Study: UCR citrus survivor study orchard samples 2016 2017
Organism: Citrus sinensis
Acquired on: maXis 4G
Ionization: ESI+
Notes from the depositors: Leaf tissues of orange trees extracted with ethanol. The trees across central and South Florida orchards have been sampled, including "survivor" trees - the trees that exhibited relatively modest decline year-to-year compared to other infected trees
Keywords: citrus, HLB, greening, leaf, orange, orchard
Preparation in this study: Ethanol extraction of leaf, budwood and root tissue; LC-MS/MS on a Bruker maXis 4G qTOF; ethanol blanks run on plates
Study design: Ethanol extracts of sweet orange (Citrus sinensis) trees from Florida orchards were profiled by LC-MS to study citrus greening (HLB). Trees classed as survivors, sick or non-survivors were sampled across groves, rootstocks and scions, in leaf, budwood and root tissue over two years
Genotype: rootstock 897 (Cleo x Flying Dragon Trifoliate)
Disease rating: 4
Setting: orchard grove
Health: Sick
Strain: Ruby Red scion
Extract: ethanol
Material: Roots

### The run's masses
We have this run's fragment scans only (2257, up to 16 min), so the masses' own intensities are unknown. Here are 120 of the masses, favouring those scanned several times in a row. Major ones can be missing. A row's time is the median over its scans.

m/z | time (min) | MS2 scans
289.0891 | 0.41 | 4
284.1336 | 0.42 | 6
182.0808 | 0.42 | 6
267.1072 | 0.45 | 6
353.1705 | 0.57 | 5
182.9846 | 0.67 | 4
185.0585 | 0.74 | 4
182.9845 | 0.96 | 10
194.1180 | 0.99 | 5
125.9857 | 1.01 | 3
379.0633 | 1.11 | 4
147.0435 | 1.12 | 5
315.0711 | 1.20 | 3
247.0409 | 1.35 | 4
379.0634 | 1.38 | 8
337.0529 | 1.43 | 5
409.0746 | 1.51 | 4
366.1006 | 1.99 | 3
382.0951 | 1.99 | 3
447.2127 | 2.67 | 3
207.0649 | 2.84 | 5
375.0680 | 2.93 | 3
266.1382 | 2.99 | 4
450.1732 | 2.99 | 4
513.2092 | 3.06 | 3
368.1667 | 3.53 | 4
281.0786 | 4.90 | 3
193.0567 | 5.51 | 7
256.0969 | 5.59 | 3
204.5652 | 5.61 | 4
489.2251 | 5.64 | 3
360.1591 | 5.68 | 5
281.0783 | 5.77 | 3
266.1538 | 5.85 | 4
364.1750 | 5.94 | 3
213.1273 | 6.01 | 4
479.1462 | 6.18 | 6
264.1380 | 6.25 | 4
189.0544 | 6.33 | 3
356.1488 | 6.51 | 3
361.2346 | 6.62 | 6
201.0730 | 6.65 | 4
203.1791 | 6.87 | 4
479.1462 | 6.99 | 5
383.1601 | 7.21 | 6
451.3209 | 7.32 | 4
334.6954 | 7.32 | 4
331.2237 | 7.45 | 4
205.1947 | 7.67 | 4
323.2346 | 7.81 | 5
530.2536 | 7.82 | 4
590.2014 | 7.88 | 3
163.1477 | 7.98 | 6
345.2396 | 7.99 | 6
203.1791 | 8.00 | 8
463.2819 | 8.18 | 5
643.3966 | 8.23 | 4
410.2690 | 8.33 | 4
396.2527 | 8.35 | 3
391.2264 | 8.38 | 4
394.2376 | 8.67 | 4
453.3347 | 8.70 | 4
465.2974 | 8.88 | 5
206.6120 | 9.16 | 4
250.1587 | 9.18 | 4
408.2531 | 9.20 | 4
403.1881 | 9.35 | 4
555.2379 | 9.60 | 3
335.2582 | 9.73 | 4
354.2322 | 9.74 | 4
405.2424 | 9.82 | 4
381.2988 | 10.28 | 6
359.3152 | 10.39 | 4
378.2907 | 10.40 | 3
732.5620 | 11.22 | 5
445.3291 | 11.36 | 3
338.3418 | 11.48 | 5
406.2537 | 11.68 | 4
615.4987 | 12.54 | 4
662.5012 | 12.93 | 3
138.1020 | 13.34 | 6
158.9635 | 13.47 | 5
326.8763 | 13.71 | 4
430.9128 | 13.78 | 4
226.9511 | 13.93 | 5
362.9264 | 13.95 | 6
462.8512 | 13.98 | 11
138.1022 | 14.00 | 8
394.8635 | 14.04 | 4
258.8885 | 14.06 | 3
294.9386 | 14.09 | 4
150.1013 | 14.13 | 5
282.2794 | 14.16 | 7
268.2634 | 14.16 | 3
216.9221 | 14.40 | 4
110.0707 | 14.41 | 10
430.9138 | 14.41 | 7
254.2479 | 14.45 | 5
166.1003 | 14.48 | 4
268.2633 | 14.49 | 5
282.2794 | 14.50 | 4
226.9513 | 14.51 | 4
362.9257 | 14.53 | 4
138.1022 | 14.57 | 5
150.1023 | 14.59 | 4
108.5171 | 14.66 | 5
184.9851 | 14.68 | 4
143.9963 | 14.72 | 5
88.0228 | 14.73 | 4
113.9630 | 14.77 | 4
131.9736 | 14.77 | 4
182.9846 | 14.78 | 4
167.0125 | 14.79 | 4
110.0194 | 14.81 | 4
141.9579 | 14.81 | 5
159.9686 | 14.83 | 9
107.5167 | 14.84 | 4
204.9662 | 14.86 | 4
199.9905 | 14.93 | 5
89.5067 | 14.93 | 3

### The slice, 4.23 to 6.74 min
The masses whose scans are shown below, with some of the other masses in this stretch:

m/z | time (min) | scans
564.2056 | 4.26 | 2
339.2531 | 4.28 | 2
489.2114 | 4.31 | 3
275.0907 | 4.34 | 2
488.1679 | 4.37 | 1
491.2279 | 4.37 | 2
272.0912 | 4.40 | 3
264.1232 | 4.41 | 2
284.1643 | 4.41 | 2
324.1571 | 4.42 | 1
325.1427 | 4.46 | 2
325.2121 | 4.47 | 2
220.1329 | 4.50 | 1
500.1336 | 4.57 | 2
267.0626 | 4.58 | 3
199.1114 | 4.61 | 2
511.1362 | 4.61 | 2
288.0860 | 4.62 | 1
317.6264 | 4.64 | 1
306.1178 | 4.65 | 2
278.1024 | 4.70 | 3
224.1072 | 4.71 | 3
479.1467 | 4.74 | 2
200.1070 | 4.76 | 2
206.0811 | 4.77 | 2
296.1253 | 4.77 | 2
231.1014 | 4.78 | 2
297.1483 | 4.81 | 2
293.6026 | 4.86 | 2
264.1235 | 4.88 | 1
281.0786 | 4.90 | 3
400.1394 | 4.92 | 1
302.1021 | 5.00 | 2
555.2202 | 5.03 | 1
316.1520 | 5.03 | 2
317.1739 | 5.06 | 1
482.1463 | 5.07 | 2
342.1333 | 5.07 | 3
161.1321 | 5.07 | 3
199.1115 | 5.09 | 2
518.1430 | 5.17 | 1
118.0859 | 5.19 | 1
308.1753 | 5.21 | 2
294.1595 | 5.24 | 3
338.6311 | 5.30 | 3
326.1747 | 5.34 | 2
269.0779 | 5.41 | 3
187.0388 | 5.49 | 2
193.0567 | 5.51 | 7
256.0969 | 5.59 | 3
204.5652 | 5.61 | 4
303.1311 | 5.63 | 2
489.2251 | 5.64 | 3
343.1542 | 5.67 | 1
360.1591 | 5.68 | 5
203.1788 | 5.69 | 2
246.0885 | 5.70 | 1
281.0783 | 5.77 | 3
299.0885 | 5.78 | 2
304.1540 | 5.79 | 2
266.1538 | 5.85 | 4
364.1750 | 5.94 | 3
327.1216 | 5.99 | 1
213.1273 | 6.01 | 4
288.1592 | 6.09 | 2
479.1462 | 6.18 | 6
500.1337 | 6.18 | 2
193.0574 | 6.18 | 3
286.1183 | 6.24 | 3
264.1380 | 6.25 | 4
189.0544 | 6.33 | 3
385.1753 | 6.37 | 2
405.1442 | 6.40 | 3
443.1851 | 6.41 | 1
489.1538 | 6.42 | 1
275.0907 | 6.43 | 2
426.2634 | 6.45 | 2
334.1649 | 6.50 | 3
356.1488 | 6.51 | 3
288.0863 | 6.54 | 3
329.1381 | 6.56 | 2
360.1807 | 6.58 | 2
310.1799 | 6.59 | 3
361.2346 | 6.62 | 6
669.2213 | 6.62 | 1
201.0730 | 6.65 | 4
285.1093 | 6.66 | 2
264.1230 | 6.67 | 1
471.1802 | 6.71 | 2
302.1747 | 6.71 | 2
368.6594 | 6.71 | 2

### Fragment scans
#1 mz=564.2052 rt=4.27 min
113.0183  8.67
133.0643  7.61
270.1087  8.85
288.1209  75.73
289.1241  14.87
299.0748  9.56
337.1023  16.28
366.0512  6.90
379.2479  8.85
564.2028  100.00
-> Ranked ion formulas (unconfirmed): C31H34NO7S+, score 0.17.

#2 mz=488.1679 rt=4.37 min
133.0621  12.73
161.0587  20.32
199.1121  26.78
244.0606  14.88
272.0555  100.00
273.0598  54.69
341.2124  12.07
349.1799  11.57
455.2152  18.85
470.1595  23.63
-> Ranked ion formulas (unconfirmed): C26H27NNaO7+, score 0.74; C23H31KNO8+, score 0.09. If right, neutral C26H27NO7, [M+Na]+. If C26H27NNaO7+: assigned ions: 470.1595 C26H25NNaO6+, 349.1799 C23H25O3+, 272.0555 C14H10NO5+, 244.0606 C13H10NO4+, 199.1121 C14H15O+, 161.0587 C10H9O2+, 133.0621 C7H10NaO+.

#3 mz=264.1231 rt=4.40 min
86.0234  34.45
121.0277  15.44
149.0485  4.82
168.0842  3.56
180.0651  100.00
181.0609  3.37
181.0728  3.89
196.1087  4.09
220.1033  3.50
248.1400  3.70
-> Ion C14H18NO4+, likely [M+H]+ of C14H17NO4; structure open.
Annotated peaks:
  m/z 86.0234 C3H4NO2+ loss of C11H14O2
  m/z 121.0277 C7H5O2+ loss of C7H13NO2
  m/z 180.0651 C9H10NO3+ loss of C5H8O

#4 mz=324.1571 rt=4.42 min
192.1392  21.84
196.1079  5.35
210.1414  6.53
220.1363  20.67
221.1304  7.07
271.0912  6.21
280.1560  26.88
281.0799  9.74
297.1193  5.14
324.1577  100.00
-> Best ion formula, uncertain: C20H22NO3+. A better scan would help confirm this.

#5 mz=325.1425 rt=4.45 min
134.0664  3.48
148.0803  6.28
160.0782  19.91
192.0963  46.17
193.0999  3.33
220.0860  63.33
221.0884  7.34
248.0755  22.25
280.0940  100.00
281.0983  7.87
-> Best ion formula, uncertain: C18H22NaO4+. Another ion of the same compound would help confirm this. Some main peaks are unassigned, so the spectrum may be mixed.

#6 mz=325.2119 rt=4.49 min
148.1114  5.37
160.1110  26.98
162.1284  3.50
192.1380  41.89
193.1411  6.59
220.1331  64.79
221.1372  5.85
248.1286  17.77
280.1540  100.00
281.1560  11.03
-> Ion C17H29N2O4+, likely [M+NH4]+ of C17H25NO4; structure open.
Annotated peaks:
  m/z 148.1114 C10H14N+ loss of C7H15NO4
  m/z 160.1110 C11H14N+ loss of C6H15NO4
  m/z 192.1380 C12H18NO+ loss of C5H11NO3
  m/z 220.1331 C13H18NO2+ loss of C4H11NO2
  m/z 248.1286 C14H18NO3+
  m/z 280.1540 C15H22NO4+ loss of C2H7N
Chance of each structure for C17H25NO4 [M+NH4]+:
  COCC(=O)N(c1c(C)cccc1C)C(C)C(=O)OC(C)C, p=0.34
  other, p=0.66

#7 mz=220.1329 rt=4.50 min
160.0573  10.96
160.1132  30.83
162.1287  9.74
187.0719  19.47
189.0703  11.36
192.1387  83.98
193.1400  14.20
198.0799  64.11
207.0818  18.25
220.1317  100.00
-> Best ion formula, uncertain: C13H18NO2+.

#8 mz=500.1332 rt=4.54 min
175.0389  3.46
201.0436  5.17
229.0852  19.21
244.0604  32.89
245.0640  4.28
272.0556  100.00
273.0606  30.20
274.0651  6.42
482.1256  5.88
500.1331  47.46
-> Ion C28H22NO8+, likely [M+H]+ of C28H21NO8; structure open.
Annotated peaks:
  m/z 229.0852 C14H13O3+
  m/z 244.0604 C13H10NO4+
  m/z 272.0556 C14H10NO5+
  m/z 482.1256 C28H20NO7+ loss of H2O
  m/z 500.1331 precursor
Chance of each structure for C28H21NO8 [M+H]+:
  COc1cc(O)c2c(=O)c3ccc4c(c3[nH]c2c1)OCC(C)(C=Cc1c(O)ccc2ccc(=O)oc12)O4 (in silico), p=0.09
  Cn1c2cc(O)cc(O)c2c(=O)c2ccc3c(c21)OCC(C)(C=Cc1c(O)ccc2ccc(=O)oc12)O3 (in silico), p=0.06
  other, p=0.85

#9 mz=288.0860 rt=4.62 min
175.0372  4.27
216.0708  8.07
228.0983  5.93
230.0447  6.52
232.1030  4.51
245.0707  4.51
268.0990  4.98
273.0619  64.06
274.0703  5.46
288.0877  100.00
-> Best ion formula, uncertain: C15H14NO5+. A better scan would help confirm this.
Annotated peaks:
  m/z 175.0372 C10H7O3+ loss of C5H7NO2
  m/z 230.0447 C12H8NO4+ loss of C3H6O
  m/z 274.0703 C14H12NO5+ loss of CH2
  m/z 288.0877 precursor

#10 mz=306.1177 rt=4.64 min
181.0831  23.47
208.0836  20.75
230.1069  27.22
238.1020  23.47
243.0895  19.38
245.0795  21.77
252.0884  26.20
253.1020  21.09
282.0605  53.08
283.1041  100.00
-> Unassigned.

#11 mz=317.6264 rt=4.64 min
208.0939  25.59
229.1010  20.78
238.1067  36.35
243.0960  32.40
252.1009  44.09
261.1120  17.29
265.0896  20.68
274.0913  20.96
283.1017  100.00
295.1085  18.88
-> Not annotated.

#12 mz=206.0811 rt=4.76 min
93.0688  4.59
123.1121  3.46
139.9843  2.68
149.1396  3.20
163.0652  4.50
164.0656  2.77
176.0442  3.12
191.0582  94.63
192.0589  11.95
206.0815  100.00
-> Best ion formula, uncertain: C11H12NO3+. A better scan would help confirm this.
Annotated peaks:
  m/z 93.0688 C7H9+ loss of C4H3NO3
  m/z 206.0815 precursor

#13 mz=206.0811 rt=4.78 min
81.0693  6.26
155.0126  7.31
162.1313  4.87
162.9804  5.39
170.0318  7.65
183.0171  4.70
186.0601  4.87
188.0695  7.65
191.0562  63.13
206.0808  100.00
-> Best ion formula, uncertain: C11H12NO3+.
Annotated peaks:
  m/z 81.0693 C6H9+ loss of C5H3NO3
  m/z 188.0695 C11H10NO2+ loss of H2O
  m/z 206.0808 precursor

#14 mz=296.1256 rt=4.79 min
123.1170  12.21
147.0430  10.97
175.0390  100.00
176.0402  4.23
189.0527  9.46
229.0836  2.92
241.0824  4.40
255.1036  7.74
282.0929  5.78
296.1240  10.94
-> Ion C16H19NNaO3+, likely [M+Na]+ of C16H19NO3; structure open.
Annotated peaks:
  m/z 123.1170 C9H15+ loss of C7H4NNaO3
  m/z 147.0430 C9H7O2+ loss of C7H12NNaO
  m/z 175.0390 C10H7O3+ loss of C6H12NNa
  m/z 241.0824 C13H14NaO3+ loss of C3H5N
  m/z 296.1240 precursor

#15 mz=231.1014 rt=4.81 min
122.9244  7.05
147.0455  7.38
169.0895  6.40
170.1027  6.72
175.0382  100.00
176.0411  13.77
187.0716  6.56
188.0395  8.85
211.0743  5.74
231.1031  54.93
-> Ion C14H15O3+, likely [M+H]+ of C14H14O3; structure open.
Annotated peaks:
  m/z 175.0382 C10H7O3+ loss of C4H8
  m/z 231.1031 precursor

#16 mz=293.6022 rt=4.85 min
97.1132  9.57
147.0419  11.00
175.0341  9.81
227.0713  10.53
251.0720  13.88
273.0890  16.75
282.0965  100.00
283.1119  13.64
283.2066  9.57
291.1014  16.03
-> No annotation.

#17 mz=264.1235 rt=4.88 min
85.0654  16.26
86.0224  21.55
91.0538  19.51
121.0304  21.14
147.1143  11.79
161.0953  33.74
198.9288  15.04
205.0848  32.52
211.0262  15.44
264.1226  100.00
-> Best ion formula, uncertain: C14H18NO4+.

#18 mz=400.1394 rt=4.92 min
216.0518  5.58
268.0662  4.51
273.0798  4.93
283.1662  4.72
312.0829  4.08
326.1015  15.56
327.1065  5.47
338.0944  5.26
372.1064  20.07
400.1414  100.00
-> Losses from the precursor: C2H4 to 372.1064.

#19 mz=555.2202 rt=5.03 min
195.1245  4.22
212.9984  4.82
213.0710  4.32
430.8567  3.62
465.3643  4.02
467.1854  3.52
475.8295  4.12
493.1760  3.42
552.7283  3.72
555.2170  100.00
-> Best ion formula, uncertain: C28H36NaO10+. Another ion of the same compound would help confirm this.

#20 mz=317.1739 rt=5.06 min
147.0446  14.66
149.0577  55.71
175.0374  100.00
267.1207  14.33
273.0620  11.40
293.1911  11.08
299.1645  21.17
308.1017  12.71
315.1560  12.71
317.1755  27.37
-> Ion formula C19H25O4+; adduct and structure open.

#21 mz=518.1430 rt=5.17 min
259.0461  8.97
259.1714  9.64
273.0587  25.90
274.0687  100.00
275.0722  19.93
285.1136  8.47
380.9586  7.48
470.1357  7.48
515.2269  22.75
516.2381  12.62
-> Ion C28H24NO9+, likely [M+H]+ of C28H23NO9; structure open. Likely class: Quinolines and derivatives. A better scan would help confirm this.
Annotated peaks:
  m/z 273.0587 C11H13O8+
  m/z 274.0687 C14H12NO5+
Chance of each structure for C28H23NO9 [M+H]+:
  COc1cc(O)c2c(=O)c3ccc(O)c(OC4c5c(ccc6ccc(=O)oc56)OC(C)(C)C4O)c3[nH]c2c1, p=0.23
  other, p=0.77

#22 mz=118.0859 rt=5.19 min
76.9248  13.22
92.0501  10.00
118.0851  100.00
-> Best ion formula, uncertain: C5H12NO2+. A better scan would help confirm this.

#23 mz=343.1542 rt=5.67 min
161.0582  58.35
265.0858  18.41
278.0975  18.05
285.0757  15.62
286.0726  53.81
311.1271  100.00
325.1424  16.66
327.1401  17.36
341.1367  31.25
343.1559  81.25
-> Ion formula C20H23O5+; adduct and structure open.

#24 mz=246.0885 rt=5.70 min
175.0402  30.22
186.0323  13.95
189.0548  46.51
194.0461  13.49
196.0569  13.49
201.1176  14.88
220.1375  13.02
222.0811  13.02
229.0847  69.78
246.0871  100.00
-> Ion C15H13NNaO+, likely [M+Na]+ of C15H13NO; structure open. Another ion of the same compound would help confirm this.

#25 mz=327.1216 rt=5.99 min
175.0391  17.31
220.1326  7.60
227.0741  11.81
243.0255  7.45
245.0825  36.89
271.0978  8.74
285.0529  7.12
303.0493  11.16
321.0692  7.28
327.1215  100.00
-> Best ion formula, uncertain: C19H19O5+. A better scan would help confirm this.

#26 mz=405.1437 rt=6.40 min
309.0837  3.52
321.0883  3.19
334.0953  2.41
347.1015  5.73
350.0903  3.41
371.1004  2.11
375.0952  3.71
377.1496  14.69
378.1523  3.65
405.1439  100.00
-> Ion C23H21N2O5+, likely [M+H]+ of C23H20N2O5; structure open.
Annotated peaks:
  m/z 309.0837 C17H13N2O4+ loss of C6H8O
  m/z 347.1015 C20H15N2O4+ loss of C3H6O
  m/z 371.1004 C22H15N2O4+
  m/z 375.0952 C21H15N2O5+ loss of C2H6
  m/z 377.1496 C22H21N2O4+ loss of CO
  m/z 405.1439 precursor

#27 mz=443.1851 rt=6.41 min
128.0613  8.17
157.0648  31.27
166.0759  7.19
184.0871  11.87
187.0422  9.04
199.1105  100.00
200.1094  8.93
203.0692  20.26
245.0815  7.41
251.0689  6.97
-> No annotation.

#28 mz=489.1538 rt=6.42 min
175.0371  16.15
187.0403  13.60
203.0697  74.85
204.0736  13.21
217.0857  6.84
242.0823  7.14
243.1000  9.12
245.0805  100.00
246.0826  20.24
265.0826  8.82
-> Ion formula C28H25O8+; adduct and structure open. Likely class: Coumarins and derivatives.
Annotated peaks:
  m/z 175.0371 C10H7O3+
  m/z 203.0697 C12H11O3+
  m/z 217.0857 C13H13O3+
  m/z 243.1000 C15H15O3+
  m/z 245.0805 C14H13O4+
  m/z 265.0826 C17H13O3+

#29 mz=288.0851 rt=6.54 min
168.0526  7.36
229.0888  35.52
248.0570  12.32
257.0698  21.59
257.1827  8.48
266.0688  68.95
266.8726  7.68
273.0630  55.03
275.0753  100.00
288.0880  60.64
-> Ion C15H14NO5+, likely [M+H]+ of C15H13NO5; structure open. Some main peaks are unassigned, so the spectrum may be mixed.

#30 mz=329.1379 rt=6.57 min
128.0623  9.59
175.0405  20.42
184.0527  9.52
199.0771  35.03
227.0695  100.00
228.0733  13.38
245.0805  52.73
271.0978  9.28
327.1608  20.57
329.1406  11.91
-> Ion formula C19H21O5+; adduct and structure open. Likely class: Coumarins and derivatives.
Annotated peaks:
  m/z 227.0695 C14H11O3+ loss of C5H10O2
  m/z 245.0805 C14H13O4+ loss of C5H8O
  m/z 271.0978 C16H15O4+ loss of C3H6O
  m/z 329.1406 precursor
Chance of each structure for C19H22O6 [M+H-H2O]+:
  CC(C)CC(=O)OC1C(O)c2c(ccc3ccc(=O)oc23)OC1(C)C, p=0.08
  CC(C)CC(=O)OC1c2c(ccc3ccc(=O)oc23)OC(C)(C)C1O, p=0.05
  other, p=0.87

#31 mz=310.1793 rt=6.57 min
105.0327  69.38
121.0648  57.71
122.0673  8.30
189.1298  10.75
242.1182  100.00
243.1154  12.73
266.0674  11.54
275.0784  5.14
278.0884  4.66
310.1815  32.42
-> Ion formula C20H24NO2+; adduct and structure open. Likely class: Benzene and substituted derivatives.
Annotated peaks:
  m/z 105.0327 C7H5O+
  m/z 121.0648 C8H9O+ loss of C12H15NO
  m/z 242.1182 C15H16NO2+ loss of C5H8
  m/z 243.1154 C19H15+
  m/z 310.1815 precursor

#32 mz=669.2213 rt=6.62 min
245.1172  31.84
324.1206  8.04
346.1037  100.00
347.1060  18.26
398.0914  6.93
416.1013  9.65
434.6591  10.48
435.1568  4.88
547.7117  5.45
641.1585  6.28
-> Ion formula C38H34N2NaO8+; adduct and structure open. A better scan would help confirm this.
Annotated peaks:
  m/z 245.1172 C15H17O3+
  m/z 416.1013 C29H15NNaO+

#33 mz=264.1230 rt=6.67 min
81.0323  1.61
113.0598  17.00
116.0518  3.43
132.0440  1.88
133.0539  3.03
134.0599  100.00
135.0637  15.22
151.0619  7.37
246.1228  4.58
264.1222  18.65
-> Ion C14H18NO4+, likely [M+H]+ of C14H17NO4; structure open.
Annotated peaks:
  m/z 113.0598 C6H9O2+ loss of C8H9NO2
  m/z 134.0599 C8H8NO+ loss of C6H10O3
  m/z 264.1222 precursor

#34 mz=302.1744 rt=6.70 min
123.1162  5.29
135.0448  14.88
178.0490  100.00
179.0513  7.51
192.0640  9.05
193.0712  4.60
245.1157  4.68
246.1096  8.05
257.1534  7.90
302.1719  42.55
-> Ion C18H24NO3+, likely [M+H]+ of C18H23NO3; structure open.
Annotated peaks:
  m/z 123.1162 C9H15+ loss of C9H9NO3
  m/z 135.0448 C8H7O2+ loss of C10H17NO
  m/z 178.0490 C9H8NO3+ loss of C9H16
  m/z 192.0640 C10H10NO3+ loss of C8H14
  m/z 245.1157 C15H17O3+ loss of C3H7N
  m/z 246.1096 C14H16NO3+ loss of C4H8
  m/z 257.1534 C17H21O2+ loss of CH3NO
  m/z 302.1719 precursor

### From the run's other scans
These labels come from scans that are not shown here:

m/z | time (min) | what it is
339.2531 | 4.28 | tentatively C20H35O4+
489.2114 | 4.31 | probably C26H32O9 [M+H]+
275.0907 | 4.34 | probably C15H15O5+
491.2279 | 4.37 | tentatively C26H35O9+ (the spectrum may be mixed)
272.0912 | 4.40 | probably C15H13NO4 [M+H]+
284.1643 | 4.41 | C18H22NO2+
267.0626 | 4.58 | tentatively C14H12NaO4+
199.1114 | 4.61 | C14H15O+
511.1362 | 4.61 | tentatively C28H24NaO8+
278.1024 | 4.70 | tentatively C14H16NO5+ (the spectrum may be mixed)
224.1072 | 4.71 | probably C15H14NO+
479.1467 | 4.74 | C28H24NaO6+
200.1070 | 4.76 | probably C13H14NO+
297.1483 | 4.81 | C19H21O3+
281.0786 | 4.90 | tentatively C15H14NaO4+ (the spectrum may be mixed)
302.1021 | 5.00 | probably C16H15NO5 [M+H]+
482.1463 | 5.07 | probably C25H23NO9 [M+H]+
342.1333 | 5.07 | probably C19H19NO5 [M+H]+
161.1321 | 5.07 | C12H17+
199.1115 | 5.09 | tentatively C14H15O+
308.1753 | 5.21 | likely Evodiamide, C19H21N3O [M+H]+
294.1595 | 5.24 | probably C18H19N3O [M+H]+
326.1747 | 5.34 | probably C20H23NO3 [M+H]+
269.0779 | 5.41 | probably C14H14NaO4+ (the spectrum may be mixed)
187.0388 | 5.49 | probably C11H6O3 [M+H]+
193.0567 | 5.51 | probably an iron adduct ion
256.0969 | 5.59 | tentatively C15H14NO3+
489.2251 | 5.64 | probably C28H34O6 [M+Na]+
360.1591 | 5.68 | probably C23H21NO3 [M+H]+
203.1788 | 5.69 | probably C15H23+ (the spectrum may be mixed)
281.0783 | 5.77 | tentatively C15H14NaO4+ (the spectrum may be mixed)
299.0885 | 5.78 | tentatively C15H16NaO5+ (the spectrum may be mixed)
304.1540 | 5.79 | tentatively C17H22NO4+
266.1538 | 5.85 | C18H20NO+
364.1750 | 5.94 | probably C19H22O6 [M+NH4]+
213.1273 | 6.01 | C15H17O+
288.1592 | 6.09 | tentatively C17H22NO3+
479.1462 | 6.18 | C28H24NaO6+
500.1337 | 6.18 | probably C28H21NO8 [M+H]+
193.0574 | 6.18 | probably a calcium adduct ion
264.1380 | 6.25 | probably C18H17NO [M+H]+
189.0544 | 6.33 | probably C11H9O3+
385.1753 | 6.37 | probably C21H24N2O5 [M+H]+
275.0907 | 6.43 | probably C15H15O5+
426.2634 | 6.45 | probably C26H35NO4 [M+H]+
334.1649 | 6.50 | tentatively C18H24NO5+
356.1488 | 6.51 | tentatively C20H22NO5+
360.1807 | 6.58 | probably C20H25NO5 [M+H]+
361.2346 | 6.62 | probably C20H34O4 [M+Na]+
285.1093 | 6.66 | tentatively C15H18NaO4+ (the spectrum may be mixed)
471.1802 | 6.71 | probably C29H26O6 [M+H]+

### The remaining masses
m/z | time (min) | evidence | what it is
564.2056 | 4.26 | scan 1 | unassigned
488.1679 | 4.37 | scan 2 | unassigned
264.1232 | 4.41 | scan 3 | probably C14H17NO4 [M+H]+
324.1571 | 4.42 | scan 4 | tentatively C20H22NO3+
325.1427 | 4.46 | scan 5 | tentatively C18H22NaO4+ (the spectrum may be mixed)
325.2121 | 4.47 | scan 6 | probably C17H25NO4 [M+NH4]+
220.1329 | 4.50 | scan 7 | tentatively C13H18NO2+
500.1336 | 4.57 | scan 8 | probably C28H21NO8 [M+H]+
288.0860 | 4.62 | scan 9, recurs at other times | tentatively C15H14NO5+ (perhaps background, or a peak's tail)
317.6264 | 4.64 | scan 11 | unassigned
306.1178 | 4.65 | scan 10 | unassigned
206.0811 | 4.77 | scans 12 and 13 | tentatively C11H12NO3+
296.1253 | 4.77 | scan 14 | probably C16H19NO3 [M+Na]+
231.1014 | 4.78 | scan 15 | probably C14H14O3 [M+H]+
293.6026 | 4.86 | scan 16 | unassigned
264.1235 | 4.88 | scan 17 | tentatively C14H18NO4+
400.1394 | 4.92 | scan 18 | unassigned
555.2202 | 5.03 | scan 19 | tentatively C28H36NaO10+
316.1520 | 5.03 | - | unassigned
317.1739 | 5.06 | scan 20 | probably C19H25O4+
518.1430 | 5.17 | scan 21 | probably C28H23NO9 [M+H]+
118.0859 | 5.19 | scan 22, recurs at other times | tentatively C5H12NO2+ (perhaps background, or a peak's tail)
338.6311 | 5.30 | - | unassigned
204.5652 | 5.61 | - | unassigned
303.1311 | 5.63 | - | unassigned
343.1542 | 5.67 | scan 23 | probably C20H23O5+
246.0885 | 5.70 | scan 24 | probably C15H13NO [M+Na]+
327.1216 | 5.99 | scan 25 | tentatively C19H19O5+
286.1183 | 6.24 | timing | probably [M+Na]+ of the molecule that gives 264.1380 (C18H17NO)
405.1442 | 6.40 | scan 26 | probably C23H20N2O5 [M+H]+
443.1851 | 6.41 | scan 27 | unassigned
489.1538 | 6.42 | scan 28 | C28H25O8+
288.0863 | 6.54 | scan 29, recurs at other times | probably C15H13NO5 [M+H]+ (the spectrum may be mixed) (perhaps background, or a peak's tail)
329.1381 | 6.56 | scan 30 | C19H21O5+
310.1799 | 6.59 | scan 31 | C20H24NO2+
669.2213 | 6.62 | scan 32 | probably C38H34N2NaO8+
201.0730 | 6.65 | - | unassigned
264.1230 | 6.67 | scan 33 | probably C14H17NO4 [M+H]+
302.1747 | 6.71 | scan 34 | probably C18H23NO3 [M+H]+
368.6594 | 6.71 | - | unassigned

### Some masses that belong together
- At 6.25 min, 2 masses probably come from one molecule, C18H17NO: 264.1380 [M+H]+ and 286.1183 [M+Na]+.